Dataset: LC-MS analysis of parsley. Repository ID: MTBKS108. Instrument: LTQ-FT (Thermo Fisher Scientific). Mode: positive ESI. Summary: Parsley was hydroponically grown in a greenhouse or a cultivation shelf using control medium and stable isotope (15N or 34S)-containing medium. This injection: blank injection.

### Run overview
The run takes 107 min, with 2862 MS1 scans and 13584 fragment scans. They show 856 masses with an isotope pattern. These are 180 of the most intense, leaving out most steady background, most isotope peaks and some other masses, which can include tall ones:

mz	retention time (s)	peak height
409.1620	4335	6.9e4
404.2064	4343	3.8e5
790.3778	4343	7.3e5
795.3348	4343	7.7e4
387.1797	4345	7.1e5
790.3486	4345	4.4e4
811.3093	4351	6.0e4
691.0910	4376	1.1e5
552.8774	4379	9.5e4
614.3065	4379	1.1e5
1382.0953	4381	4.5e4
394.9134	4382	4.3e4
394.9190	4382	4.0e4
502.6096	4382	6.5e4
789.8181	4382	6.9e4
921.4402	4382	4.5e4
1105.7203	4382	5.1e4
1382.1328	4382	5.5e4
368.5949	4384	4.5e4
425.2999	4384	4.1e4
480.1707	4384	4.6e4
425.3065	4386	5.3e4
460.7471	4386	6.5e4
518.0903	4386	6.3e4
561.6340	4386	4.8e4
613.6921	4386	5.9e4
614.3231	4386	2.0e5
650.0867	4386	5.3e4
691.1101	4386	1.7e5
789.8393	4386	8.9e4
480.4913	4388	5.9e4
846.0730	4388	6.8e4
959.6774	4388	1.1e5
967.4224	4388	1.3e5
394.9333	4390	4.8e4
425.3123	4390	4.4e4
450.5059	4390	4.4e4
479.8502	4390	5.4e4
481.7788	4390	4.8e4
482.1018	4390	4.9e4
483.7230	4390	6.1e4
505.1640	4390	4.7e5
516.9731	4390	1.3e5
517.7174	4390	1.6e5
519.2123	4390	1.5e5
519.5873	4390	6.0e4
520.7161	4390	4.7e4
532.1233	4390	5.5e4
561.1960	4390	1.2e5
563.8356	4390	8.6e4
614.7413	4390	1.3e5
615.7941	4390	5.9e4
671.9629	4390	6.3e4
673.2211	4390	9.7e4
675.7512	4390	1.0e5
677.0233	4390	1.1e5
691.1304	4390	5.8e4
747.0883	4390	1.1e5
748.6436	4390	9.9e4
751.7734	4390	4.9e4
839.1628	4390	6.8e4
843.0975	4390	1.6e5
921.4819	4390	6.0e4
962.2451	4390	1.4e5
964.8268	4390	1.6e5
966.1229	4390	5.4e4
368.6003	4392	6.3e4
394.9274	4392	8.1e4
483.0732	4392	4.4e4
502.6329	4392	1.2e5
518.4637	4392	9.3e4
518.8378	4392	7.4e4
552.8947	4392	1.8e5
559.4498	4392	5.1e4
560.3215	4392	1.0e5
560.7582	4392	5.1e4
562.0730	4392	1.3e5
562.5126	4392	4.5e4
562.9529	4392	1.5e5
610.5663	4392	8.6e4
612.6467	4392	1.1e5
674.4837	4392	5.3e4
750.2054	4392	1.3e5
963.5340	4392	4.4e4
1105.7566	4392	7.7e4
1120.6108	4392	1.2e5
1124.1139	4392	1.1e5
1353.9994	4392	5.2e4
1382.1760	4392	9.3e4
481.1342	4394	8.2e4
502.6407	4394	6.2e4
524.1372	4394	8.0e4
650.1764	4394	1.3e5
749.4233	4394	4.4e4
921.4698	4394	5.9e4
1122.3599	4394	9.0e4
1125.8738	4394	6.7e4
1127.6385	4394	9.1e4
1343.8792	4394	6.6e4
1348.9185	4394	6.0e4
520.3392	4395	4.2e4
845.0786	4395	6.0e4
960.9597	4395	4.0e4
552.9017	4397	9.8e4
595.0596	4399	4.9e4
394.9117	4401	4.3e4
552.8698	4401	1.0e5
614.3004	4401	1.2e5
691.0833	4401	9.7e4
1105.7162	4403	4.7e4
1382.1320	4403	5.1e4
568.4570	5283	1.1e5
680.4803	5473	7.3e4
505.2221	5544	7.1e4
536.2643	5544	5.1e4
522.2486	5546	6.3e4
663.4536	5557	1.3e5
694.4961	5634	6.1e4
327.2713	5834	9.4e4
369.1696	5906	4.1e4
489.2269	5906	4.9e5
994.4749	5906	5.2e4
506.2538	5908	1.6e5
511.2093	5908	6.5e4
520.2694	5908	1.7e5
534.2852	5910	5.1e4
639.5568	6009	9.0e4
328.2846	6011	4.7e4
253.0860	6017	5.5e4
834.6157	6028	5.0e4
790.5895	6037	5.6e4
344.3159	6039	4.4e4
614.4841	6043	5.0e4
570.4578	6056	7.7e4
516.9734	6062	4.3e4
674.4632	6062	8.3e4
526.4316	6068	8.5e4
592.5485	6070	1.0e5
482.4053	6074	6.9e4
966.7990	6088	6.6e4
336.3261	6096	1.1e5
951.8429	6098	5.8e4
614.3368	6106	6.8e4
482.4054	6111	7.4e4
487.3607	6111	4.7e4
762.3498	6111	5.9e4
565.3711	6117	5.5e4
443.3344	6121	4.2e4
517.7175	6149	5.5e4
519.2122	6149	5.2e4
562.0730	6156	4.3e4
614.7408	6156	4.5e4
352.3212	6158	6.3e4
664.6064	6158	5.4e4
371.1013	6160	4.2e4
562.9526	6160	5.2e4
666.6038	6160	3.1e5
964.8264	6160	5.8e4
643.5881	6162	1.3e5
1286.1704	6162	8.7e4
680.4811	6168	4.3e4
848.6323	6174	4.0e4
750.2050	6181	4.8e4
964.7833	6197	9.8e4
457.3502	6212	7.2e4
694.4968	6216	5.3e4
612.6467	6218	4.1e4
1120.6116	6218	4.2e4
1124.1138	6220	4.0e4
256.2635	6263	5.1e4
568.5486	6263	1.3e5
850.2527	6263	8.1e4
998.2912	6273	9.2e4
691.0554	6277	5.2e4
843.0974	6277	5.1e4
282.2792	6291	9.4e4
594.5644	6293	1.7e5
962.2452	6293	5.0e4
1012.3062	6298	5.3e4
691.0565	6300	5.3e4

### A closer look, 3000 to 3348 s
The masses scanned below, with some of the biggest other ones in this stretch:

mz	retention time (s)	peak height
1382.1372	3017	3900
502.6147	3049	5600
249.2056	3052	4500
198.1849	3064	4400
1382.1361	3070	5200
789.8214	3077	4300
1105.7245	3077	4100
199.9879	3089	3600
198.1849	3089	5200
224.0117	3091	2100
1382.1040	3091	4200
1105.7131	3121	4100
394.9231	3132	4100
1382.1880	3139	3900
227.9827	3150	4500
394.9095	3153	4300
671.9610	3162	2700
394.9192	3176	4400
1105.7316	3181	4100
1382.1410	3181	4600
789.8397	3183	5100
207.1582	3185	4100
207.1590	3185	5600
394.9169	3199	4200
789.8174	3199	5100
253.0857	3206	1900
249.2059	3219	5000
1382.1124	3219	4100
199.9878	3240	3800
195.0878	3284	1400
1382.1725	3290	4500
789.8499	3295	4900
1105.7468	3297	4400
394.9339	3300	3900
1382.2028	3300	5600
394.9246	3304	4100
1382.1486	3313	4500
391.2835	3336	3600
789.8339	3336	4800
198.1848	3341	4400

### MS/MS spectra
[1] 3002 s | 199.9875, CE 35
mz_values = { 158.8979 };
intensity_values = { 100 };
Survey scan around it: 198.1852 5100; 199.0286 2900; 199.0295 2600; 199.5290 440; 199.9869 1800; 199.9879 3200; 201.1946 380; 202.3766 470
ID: Likely inorganic or metal-containing ion. (p = 0.65)

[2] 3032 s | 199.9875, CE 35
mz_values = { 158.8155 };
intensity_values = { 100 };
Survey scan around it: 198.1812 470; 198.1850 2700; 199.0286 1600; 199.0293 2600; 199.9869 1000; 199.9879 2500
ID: Likely inorganic or metal-containing ion. (p = 0.65)

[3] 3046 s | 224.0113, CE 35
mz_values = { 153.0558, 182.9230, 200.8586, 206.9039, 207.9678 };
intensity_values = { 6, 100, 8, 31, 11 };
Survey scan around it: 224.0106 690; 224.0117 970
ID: Likely inorganic or metal-containing ion. (p = 0.65)

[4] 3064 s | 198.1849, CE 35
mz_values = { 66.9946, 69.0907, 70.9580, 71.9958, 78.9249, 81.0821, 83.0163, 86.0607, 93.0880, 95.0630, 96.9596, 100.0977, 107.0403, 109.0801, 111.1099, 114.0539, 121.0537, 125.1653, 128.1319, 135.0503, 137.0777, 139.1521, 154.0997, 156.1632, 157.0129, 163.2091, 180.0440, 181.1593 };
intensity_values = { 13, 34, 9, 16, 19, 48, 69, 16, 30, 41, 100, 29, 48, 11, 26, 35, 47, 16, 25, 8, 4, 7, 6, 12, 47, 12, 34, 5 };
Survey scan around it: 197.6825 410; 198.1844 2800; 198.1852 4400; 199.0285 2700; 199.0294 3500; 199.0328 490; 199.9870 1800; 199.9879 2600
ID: Best ion formula, uncertain: C12H24NO+. Some main peaks are unassigned, so the spectrum may be mixed.

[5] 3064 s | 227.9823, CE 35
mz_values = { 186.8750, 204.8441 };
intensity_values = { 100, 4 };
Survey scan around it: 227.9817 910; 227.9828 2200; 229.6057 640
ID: Likely inorganic or metal-containing ion. (p = 0.65)

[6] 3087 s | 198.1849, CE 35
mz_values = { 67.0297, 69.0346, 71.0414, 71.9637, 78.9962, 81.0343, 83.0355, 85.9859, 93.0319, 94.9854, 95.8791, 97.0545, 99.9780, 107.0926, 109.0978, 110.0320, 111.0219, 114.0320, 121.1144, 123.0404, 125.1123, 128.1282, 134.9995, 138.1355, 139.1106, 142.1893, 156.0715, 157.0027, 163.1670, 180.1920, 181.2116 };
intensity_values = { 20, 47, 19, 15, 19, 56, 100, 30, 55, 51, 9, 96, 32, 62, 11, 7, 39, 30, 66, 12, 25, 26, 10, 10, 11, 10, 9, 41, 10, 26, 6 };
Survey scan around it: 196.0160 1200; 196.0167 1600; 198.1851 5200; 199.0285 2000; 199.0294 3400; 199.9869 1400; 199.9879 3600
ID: Best ion formula, uncertain: C12H24NO+. Some main peaks are unassigned, so the spectrum may be mixed.

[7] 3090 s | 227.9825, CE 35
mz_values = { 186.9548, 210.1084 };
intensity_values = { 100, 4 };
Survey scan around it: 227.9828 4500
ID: Likely inorganic or metal-containing ion. (p = 0.65)

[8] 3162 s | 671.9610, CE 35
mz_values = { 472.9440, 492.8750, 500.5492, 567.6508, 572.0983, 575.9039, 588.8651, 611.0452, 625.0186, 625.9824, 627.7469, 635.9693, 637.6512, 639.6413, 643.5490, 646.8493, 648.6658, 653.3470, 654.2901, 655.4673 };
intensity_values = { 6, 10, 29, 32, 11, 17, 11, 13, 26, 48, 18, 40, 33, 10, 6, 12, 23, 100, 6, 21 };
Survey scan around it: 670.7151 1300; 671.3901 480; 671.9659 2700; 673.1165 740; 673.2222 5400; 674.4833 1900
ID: Likely inorganic or metal-containing ion. (p = 0.65)

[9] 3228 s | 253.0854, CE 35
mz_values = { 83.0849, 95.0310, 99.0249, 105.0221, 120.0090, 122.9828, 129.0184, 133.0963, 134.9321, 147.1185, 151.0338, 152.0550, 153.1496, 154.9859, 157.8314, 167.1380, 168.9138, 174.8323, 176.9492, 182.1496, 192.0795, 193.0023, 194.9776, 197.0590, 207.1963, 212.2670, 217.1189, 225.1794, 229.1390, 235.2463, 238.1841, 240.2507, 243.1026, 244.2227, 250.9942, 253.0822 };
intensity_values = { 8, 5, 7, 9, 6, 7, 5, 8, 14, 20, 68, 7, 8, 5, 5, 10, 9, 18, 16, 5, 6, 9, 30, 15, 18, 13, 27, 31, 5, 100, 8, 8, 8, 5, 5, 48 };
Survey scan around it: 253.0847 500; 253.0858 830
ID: Small ions: 83.0849 C6H11+. No confident formula. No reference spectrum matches.

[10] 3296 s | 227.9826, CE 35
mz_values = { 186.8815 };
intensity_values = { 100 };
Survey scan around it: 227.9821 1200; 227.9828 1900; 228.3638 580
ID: Likely inorganic or metal-containing ion. (p = 0.65)

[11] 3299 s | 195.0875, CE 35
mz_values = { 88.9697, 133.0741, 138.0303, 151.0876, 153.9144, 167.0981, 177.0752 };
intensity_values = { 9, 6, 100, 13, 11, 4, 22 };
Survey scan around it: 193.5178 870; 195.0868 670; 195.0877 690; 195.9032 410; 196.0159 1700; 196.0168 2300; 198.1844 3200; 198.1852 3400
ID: Best ion formula, uncertain: C8H11N4O2+. (p = 0.68).
Annotated peaks:
138.0303 C5H4N3O2+ (C3H7N lost)

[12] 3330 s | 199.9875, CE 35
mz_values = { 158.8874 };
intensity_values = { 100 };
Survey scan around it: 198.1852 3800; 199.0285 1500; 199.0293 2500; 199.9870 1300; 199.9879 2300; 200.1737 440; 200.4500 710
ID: Likely inorganic or metal-containing ion. (p = 0.65) The spectrum may be mixed.

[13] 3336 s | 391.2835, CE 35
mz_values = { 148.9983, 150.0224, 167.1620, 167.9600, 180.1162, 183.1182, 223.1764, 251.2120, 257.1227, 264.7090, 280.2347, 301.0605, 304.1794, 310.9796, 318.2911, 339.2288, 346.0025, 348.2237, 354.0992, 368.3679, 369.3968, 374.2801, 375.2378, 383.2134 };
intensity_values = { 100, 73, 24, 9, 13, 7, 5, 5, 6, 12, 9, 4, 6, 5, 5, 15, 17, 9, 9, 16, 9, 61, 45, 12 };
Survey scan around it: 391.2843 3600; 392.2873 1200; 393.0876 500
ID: Candidate ion formulas, none certain: C19H40ClN4O2+ 0.74. Top candidate: [M+H]+ of C19H39ClN4O2. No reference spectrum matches.

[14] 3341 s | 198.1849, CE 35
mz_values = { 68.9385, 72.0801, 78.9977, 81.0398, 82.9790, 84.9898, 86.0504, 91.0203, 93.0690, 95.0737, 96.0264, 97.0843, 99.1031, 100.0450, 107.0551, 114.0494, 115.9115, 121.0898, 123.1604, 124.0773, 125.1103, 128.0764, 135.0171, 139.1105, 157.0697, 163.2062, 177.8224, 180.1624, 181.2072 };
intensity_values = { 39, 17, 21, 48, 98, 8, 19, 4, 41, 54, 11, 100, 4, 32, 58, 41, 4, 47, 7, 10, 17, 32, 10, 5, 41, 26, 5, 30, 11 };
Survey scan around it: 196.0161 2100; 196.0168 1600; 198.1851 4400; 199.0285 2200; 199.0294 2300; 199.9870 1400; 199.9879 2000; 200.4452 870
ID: Best ion formula, uncertain: C12H24NO+. Some main peaks are unassigned, so the spectrum may be mixed.

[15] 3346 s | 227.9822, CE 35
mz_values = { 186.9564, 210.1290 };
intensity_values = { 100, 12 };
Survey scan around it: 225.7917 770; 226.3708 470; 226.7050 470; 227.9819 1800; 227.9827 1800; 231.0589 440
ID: Candidate ion formulas, none certain: C6H8Cl2NO4+ 0.10. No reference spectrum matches.

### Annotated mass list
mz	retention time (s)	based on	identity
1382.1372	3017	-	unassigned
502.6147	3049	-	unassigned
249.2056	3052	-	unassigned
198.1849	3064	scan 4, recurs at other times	tentatively C12H24NO+ (the spectrum may be mixed) (perhaps background, or a peak's tail)
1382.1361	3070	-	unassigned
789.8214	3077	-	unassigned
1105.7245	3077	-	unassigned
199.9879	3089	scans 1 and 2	probably an inorganic or metal-containing ion
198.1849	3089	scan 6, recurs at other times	tentatively C12H24NO+ (the spectrum may be mixed) (perhaps background, or a peak's tail)
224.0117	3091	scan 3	probably an inorganic or metal-containing ion
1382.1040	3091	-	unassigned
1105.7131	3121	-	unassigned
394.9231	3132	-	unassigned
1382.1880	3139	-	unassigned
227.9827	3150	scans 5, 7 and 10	probably an inorganic or metal-containing ion
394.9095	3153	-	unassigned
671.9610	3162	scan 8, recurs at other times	probably an inorganic or metal-containing ion (perhaps background, or a peak's tail)
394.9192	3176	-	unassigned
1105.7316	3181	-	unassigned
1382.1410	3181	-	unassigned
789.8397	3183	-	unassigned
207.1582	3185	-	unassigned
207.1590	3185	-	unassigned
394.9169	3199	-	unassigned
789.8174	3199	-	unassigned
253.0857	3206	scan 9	unassigned
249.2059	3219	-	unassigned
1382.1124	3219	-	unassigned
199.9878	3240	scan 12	probably an inorganic or metal-containing ion
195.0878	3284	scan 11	tentatively C8H11N4O2+
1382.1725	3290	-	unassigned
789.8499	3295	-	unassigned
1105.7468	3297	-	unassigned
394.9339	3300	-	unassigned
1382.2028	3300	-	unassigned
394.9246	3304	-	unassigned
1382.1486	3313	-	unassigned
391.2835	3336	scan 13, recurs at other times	unassigned (perhaps background, or a peak's tail)
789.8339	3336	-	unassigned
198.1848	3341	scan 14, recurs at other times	tentatively C12H24NO+ (the spectrum may be mixed) (perhaps background, or a peak's tail)